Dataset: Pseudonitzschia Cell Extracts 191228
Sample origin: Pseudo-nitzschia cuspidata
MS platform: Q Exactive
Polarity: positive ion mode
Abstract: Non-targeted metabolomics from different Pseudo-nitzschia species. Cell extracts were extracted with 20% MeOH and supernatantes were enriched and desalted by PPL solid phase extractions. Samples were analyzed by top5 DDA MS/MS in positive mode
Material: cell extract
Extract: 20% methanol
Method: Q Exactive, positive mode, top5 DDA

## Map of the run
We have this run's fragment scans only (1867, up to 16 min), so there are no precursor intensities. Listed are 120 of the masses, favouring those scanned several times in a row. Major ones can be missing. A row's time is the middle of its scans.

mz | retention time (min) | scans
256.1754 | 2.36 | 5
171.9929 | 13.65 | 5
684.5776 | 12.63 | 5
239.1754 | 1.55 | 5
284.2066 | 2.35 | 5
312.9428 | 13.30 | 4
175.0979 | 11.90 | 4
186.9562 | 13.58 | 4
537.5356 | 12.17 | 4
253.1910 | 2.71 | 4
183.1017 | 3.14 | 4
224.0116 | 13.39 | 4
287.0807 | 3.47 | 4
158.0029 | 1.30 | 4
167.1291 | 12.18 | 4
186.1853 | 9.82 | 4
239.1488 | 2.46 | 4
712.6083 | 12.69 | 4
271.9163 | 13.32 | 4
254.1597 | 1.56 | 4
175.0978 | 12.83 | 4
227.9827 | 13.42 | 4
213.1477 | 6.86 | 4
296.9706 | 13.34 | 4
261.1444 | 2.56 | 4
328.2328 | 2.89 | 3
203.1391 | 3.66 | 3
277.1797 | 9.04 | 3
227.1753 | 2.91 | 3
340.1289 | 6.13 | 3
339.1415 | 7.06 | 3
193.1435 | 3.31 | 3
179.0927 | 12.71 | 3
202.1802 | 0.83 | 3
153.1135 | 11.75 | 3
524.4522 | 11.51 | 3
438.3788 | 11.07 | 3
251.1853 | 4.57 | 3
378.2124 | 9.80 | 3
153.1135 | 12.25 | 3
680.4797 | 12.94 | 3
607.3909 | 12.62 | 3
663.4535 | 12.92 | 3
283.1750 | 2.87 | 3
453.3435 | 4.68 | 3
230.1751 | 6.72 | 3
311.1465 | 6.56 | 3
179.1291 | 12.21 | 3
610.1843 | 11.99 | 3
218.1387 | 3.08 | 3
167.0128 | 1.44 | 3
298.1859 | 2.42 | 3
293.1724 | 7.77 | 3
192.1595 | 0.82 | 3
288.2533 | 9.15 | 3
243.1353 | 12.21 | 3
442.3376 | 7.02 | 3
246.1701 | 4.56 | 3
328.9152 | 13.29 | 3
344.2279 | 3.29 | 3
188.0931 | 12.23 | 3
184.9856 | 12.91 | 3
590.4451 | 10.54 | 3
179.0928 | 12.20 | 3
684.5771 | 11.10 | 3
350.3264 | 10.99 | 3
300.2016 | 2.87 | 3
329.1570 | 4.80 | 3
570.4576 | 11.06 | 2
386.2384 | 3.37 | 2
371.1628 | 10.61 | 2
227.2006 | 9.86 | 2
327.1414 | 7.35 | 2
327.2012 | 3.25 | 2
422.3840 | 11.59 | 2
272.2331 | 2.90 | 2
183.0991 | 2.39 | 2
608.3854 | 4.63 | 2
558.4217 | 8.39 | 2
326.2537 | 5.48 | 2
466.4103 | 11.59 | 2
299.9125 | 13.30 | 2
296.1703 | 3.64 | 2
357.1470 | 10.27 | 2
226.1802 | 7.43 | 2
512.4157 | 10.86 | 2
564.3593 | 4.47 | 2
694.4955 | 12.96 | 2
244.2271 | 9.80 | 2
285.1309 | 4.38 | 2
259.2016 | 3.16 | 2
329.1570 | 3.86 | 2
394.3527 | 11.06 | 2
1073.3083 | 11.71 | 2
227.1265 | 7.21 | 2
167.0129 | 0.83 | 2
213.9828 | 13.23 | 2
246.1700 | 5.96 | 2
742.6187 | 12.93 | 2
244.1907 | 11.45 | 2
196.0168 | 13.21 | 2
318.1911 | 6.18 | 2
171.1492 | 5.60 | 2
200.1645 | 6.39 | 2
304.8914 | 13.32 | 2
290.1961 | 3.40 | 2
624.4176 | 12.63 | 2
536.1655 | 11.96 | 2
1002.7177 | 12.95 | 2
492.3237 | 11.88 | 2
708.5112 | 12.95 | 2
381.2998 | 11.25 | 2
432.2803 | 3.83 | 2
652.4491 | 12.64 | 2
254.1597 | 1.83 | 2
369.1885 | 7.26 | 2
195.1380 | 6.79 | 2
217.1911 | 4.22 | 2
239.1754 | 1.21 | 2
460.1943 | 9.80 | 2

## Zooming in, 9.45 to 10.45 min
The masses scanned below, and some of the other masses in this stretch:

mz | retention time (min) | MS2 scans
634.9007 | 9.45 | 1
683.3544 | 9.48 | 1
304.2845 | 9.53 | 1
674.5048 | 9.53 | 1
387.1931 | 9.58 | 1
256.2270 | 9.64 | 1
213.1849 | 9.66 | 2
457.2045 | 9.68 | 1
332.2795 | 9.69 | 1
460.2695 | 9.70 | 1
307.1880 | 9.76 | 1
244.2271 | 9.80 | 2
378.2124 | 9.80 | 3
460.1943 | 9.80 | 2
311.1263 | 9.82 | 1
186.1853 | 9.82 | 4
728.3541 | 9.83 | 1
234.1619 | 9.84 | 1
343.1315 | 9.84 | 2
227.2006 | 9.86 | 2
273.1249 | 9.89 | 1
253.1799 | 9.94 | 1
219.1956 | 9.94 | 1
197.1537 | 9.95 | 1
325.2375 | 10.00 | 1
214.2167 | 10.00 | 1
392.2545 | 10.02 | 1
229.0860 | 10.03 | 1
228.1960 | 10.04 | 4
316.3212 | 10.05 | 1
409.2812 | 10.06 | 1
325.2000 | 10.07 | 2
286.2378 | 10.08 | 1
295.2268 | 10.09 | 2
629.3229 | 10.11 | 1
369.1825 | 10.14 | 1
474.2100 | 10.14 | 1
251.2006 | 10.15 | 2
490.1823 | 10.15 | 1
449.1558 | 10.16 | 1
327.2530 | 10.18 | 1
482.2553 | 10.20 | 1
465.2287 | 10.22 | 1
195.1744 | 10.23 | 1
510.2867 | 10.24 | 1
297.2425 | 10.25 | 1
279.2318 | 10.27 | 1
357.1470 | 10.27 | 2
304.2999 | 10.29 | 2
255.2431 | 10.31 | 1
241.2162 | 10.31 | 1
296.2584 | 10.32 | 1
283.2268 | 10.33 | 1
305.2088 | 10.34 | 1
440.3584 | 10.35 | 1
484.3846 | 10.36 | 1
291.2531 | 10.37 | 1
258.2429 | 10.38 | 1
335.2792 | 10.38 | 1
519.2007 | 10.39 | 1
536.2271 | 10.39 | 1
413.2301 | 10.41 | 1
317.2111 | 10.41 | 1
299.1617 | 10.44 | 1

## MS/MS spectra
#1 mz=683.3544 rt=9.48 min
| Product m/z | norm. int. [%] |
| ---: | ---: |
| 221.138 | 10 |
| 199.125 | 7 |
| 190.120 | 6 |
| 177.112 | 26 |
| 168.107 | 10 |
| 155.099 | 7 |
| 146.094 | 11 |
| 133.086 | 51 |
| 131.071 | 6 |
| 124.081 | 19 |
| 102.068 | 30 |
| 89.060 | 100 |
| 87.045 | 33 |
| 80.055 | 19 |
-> Fragments with one fitting formula: 133.086 C6H13O3+, 131.071 C6H11O3+, 89.060 C4H9O2+, 87.045 C4H7O2+.

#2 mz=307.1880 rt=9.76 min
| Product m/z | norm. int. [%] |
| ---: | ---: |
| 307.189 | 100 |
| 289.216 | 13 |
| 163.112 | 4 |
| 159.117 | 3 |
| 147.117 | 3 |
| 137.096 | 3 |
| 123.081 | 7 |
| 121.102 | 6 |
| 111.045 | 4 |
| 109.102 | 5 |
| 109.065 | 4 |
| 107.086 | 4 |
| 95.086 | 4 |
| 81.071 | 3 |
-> Assigned product ions: 123.081 C8H11O+, 121.102 C9H13+. C16H28NaO4+; most likely C16H28O4 as [M+Na]+. No structure assigned.

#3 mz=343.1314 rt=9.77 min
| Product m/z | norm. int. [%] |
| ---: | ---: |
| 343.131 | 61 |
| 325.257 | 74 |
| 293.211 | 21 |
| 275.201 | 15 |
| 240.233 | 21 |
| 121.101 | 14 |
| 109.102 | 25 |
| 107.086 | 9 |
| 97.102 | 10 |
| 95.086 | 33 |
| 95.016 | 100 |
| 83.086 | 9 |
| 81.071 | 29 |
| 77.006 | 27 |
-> Fragments with one fitting formula: 121.101 C9H13+, 109.102 C8H13+, 97.102 C7H13+, 95.086 C7H11+, 81.071 C6H9+.

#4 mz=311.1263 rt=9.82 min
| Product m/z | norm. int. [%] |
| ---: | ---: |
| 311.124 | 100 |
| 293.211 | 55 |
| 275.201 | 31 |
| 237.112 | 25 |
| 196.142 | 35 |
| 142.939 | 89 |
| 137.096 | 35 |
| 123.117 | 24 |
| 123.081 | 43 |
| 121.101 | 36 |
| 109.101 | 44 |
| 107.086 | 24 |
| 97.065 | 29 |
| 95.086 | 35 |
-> Fragments with one fitting formula: 123.081 C8H11O+, 121.101 C9H13+, 109.101 C8H13+, 97.065 C6H9O+, 95.086 C7H11+.

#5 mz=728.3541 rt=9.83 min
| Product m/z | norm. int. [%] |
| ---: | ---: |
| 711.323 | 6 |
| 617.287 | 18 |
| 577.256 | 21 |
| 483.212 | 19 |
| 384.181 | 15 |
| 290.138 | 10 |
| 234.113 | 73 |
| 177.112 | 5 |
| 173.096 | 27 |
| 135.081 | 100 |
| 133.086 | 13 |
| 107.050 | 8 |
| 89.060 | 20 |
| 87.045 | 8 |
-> Peaks explained: 617.287 C35H41N2O8+, 577.256 C32H37N2O8+, 384.181 C22H26NO5+, 234.113 C13H16NO3+, 173.096 C12H13O+, 135.081 C9H11O+. C41H50N3O9+; most likely C41H46N2O9 as [M+NH4]+. No structure assigned. Class: Benzene and substituted derivatives.

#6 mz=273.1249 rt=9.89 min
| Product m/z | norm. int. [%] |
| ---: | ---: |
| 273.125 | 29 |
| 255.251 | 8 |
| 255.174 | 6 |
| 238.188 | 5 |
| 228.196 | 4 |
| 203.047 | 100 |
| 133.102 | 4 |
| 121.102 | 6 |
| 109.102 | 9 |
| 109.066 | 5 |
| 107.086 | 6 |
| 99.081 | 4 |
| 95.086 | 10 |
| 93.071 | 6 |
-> Peaks explained: 203.047 C8H12O4P+, 95.086 C7H11+. Ion formula probably C13H22O4P+.

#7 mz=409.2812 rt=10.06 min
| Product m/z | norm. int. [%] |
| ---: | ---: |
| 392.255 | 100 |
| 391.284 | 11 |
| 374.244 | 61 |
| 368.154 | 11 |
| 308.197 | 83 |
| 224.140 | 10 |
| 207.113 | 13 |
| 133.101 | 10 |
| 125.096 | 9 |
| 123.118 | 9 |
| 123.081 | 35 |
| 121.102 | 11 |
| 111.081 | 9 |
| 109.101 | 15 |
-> Ion formula probably C21H37N4O4+. Another ion of the same compound would help confirm this.

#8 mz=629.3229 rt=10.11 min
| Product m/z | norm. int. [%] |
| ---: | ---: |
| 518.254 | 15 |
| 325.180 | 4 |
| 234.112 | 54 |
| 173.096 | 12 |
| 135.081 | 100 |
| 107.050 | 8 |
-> Fragments: 518.254 C31H36NO6+, 234.112 C13H16NO3+, 173.096 C12H13O+, 135.081 C9H11O+, 107.050 C7H7O+. C37H45N2O7+; most likely C37H41NO7 as [M+NH4]+. No structure assigned.
Possible structures for C37H41NO7 [M+NH4]+ (probability):
- CC(C)(c1ccc(O)cc1)c1ccc(OCC(O)COc2ccc(C(C)(C)c3ccc(OCC4CNC(=O)O4)cc3)cc2)cc1 (in silico), p=19%
- something else, p=81%

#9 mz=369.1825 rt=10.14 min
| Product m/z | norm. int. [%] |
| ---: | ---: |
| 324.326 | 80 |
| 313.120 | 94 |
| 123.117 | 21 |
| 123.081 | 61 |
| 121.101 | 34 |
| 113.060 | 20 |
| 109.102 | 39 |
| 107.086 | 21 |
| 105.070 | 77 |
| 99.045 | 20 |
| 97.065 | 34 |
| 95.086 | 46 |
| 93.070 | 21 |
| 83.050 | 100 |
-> Losses from the precursor: C4H8 to 313.120. Fragments with one fitting formula: 123.081 C8H11O+, 109.102 C8H13+, 105.070 C8H9+, 95.086 C7H11+, 83.050 C5H7O+.

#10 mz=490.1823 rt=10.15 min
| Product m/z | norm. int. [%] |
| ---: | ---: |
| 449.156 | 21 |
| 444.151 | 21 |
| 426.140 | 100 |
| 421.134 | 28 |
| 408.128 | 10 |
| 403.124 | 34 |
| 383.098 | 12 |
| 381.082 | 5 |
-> Reads as metal adduct ion.

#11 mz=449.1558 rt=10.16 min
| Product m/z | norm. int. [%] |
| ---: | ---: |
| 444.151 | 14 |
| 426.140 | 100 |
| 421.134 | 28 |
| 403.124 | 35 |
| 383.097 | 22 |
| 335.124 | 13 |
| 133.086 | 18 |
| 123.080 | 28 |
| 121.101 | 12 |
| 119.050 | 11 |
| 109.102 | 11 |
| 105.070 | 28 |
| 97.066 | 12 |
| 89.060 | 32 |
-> Fragments with one fitting formula: 133.086 C6H13O3+, 121.101 C9H13+, 109.102 C8H13+, 105.070 C8H9+, 89.060 C4H9O2+.

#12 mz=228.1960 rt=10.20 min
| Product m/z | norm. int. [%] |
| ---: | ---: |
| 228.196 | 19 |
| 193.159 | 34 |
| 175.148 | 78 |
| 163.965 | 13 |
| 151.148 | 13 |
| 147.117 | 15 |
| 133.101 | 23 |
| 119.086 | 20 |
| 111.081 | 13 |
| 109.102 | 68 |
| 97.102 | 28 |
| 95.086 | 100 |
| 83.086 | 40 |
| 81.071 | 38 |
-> Fragments: 193.159 C13H21O+, 175.148 C13H19+, 109.102 C8H13+, 95.086 C7H11+, 83.086 C6H11+, 81.071 C6H9+. The ion is C13H26NO2+. Class: Fatty Acyls.

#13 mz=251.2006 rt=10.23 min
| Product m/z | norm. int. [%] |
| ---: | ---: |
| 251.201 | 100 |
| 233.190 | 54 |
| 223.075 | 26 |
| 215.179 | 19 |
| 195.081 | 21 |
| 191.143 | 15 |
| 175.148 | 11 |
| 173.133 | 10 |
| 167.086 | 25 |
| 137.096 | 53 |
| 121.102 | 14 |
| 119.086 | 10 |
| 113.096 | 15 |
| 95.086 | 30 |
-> Fragment formulas: 233.190 C16H25O+, 137.096 C9H13O+. The ion is C16H27O2+.

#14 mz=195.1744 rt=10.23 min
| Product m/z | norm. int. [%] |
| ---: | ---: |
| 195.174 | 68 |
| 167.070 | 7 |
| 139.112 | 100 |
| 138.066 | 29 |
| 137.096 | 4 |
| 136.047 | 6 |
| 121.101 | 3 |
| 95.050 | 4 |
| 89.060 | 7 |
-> Peaks explained: 139.112 C9H15O+, 137.096 C9H13O+, 95.050 C6H7O+. The ion is C13H23O+.

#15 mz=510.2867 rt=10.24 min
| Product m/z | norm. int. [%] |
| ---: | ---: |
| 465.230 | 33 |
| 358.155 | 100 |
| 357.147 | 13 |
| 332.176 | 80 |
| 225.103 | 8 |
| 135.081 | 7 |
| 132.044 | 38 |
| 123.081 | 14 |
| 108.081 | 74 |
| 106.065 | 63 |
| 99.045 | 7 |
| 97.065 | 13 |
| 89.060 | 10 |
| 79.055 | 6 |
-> Losses from the precursor: C2H7N to 465.230. Fragments with one fitting formula: 132.044 C8H6NO+, 123.081 C8H11O+, 108.081 C7H10N+, 106.065 C7H8N+, 97.065 C6H9O+.

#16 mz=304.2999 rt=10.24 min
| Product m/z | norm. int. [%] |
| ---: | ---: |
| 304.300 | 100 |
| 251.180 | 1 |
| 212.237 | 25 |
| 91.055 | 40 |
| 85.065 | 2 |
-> Peaks explained: 212.237 C14H30N+, 91.055 C7H7+. The ion is C21H38N+. Class: Benzene and substituted derivatives.

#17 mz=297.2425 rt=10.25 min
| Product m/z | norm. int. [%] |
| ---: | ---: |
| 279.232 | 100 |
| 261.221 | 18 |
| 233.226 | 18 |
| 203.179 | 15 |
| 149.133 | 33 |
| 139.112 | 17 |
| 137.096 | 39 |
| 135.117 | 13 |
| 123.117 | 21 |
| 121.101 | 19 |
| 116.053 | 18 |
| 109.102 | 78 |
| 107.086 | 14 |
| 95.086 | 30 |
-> Peaks explained: 279.232 C18H31O2+, 149.133 C11H17+, 137.096 C9H13O+, 109.102 C8H13+. C18H33O3+; most likely C18H32O3 as [M+H]+. No structure assigned.

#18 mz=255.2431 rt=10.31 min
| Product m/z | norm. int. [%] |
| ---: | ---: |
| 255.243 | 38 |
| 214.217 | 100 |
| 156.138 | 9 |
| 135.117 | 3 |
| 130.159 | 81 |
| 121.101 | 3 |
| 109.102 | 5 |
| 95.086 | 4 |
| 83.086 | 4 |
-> Assigned ions: 214.217 C13H28NO+, 156.138 C9H18NO+, 130.159 C8H20N+. The ion is C15H31N2O+.

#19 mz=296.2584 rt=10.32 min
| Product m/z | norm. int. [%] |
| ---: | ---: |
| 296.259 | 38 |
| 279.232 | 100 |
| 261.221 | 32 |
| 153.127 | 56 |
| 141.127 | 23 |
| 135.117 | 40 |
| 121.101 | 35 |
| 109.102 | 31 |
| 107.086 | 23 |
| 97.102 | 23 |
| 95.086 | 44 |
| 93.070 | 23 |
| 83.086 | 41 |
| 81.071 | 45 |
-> Assigned ions: 279.232 C18H31O2+, 153.127 C10H17O+. The ion is C18H34NO2+.

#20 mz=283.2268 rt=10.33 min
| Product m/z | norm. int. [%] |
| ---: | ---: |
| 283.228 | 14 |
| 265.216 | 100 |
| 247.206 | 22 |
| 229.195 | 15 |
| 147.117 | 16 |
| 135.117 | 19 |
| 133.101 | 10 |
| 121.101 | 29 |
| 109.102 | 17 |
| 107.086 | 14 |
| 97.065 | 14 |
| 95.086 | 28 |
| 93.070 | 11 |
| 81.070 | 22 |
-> Assigned ions: 265.216 C17H29O2+, 247.206 C17H27O+, 135.117 C10H15+, 121.101 C9H13+, 95.086 C7H11+, 81.070 C6H9+. Level 3: related to FA 18:2;O, with -CH2 (-14.0157 Da). (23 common, 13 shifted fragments) That gives C17H30O3 ([M+H]+). Suggests one CH2 fewer (demethylated form or lower homolog). The formula is firmer than the structure.

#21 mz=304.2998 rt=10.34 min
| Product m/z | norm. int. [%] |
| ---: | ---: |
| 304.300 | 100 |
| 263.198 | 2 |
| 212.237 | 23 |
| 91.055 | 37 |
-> Fragment formulas: 212.237 C14H30N+, 91.055 C7H7+. Benzododecinium, CCCCCCCCCCCC[N+](C)(C)Cc1ccccc1 or a close isomer (C21H38N, [M]+). Class: Benzene and substituted derivatives.

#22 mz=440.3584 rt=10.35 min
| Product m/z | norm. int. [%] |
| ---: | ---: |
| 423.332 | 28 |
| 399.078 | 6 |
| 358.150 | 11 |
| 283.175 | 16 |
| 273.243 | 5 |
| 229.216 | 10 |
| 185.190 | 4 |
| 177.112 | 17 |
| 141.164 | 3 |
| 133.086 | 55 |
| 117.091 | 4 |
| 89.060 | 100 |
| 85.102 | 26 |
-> Fragment formulas: 133.086 C6H13O3+, 89.060 C4H9O2+. C22H50NO7+; most likely C22H46O7 as [M+NH4]+. No structure assigned. Class: Organooxygen compounds.
Possible structures for C22H46O7 [M+NH4]+ (probability):
- CCCCCCCCCCOCCOCCOCCOCCOCCOCCO, p=45%
- CC(C)CCCCCCCOCCOCCOCCOCCOCCOCCO, p=6%
- something else, p=49%

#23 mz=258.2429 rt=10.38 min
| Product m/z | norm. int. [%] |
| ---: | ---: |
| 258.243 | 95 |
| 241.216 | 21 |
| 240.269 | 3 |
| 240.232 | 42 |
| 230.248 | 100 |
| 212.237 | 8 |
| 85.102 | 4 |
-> Fragment formulas: 240.232 C15H30NO+, 230.248 C14H32NO+. The ion is C15H32NO2+.

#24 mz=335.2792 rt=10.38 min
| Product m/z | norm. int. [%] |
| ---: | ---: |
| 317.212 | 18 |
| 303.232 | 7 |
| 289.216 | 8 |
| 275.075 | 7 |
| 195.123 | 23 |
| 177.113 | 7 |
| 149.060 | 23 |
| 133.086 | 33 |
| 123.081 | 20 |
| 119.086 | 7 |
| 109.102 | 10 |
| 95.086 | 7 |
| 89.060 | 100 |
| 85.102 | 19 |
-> Fragments: 195.123 C8H19O5+, 123.081 C8H11O+, 119.086 C9H11+, 109.102 C8H13+, 95.086 C7H11+, 85.102 C6H13+. C18H39O5+; most likely C18H38O5 as [M+H]+. No structure assigned. Class: Organooxygen compounds.

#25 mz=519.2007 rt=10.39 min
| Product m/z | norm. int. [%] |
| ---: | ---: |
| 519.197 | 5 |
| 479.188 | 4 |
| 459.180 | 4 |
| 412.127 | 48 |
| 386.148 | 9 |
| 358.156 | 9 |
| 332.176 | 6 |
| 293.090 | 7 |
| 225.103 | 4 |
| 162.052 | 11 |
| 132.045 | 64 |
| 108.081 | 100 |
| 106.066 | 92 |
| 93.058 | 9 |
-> Fragment formulas: 162.052 C7H7F3N+, 132.045 C8H6NO+, 108.081 C7H10N+, 106.066 C7H8N+. C29H26F3N4O2+; most likely C29H25F3N4O2 as [M+H]+. No structure assigned. Class: Benzene and substituted derivatives.

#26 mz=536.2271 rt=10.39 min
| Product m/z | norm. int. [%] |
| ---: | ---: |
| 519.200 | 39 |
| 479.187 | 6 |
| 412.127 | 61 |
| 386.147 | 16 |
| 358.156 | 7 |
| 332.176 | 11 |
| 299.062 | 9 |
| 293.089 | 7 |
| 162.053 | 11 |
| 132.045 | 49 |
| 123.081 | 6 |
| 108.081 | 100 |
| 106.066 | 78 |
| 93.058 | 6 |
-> Elutes with scan 25, and together they fit one molecule, C29H25F3N4O2, as [M+H]+ there and [M+NH4]+ here. The ion is then C29H29F3N5O2+.

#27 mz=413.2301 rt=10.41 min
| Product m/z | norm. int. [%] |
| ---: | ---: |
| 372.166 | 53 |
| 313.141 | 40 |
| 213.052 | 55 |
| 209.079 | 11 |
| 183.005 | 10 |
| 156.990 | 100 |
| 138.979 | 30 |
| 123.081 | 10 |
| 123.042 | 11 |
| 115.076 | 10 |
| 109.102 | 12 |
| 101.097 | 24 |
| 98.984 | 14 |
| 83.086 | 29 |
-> C18H38O8P+; most likely C18H37O8P as [M+H]+. No structure assigned.
Possible structures for C18H37O8P [M+H]+ (probability):
- CCCCOCCOP(=O)(OCCOCCCC)OCC(=O)OCCCC (in silico), p=17%
- something else, p=83%

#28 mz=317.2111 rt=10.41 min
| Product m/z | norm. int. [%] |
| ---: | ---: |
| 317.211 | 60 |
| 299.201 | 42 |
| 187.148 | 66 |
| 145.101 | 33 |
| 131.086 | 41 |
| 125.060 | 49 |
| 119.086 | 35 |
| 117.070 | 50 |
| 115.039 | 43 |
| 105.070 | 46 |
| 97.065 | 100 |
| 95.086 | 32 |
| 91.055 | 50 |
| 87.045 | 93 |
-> Assigned product ions: 187.148 C14H19+, 97.065 C6H9O+, 91.055 C7H7+, 87.045 C4H7O2+. The ion is C20H29O3+.

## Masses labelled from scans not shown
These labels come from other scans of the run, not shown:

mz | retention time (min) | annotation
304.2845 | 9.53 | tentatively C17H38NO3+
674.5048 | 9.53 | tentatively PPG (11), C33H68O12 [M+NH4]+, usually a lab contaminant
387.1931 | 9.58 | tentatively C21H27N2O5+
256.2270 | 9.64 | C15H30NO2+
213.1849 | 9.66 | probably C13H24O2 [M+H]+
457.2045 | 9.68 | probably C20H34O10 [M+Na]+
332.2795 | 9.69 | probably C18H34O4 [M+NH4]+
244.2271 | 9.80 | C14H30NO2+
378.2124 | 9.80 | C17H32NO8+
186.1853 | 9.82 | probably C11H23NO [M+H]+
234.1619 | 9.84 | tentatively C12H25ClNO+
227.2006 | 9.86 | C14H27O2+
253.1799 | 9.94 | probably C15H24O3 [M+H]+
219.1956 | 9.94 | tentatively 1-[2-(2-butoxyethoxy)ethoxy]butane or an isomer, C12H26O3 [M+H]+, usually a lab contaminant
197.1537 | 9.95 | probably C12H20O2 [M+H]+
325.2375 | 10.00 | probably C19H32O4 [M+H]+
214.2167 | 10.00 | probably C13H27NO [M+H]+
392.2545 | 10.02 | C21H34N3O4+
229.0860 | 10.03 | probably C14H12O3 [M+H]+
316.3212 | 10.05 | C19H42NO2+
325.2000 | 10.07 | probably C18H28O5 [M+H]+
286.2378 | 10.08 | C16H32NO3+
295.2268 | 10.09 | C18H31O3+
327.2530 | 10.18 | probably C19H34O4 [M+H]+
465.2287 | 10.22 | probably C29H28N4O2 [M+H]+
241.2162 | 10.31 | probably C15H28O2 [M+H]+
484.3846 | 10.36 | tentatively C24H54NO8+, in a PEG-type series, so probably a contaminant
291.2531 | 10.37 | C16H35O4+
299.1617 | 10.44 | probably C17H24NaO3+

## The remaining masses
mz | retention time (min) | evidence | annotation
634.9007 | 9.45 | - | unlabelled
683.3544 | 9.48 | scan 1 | unlabelled
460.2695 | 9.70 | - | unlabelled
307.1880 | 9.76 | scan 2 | probably C16H28O4 [M+Na]+
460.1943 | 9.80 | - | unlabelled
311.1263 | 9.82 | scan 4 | unlabelled
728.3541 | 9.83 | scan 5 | probably C41H46N2O9 [M+NH4]+
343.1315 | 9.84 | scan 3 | unlabelled
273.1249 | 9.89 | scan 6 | tentatively C13H22O4P+
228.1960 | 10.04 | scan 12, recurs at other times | C13H26NO2+ (perhaps background, or a peak's tail)
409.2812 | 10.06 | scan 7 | tentatively C21H37N4O4+
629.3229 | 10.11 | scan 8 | probably C37H41NO7 [M+NH4]+
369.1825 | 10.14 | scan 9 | unlabelled
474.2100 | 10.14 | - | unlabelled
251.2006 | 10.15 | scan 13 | C16H27O2+
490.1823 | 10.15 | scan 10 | probably a metal adduct ion
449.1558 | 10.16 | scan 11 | unlabelled
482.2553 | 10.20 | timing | probably [M+NH4]+ of the molecule that gives 465.2287 (C29H28N4O2)
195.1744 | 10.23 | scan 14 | C13H23O+
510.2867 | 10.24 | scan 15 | unlabelled
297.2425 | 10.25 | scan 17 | probably C18H32O3 [M+H]+
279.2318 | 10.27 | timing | probably [M+H-H2O]+ of the molecule that gives 297.2425 (C18H32O3)
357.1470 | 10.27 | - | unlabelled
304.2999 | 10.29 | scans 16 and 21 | Benzododecinium or an isomer, C21H38N [M]+, usually a lab contaminant
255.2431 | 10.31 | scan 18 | C15H31N2O+
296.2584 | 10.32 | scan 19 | C18H34NO2+
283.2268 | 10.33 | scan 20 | probably C17H30O3 [M+H]+
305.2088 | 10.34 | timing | probably [M+Na]+ of the molecule that gives 283.2268 (C17H30O3)
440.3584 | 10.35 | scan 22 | probably C22H46O7 [M+NH4]+, in a PEG-type series, so probably a contaminant
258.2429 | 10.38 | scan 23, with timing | probably [M+NH4]+ of the molecule that gives 241.2162 (C15H28O2)
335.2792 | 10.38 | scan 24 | probably C18H38O5 [M+H]+
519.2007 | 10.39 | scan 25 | probably C29H25F3N4O2 [M+H]+
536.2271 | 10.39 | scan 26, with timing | probably [M+NH4]+ of the molecule that gives 519.2007 (C29H25F3N4O2)
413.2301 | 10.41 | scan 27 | probably C18H37O8P [M+H]+
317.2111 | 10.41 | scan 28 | C20H29O3+

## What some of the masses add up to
- At 10.22 min, 2 masses probably come from one molecule, C29H28N4O2: 465.2287 [M+H]+ and 482.2553 [M+NH4]+.
- At 10.25 min, 2 masses probably come from one molecule, C18H32O3: 297.2425 [M+H]+ and 279.2318 [M+H-H2O]+.
- At 10.31 min, 2 masses probably come from one molecule, C15H28O2: 241.2162 [M+H]+ and 258.2429 [M+NH4]+.
- At 10.33 min, 2 masses probably come from one molecule, C17H30O3: 283.2268 [M+H]+ and 305.2088 [M+Na]+.
- At 10.39 min, 2 masses probably come from one molecule, C29H25F3N4O2: 519.2007 [M+H]+ and 536.2271 [M+NH4]+.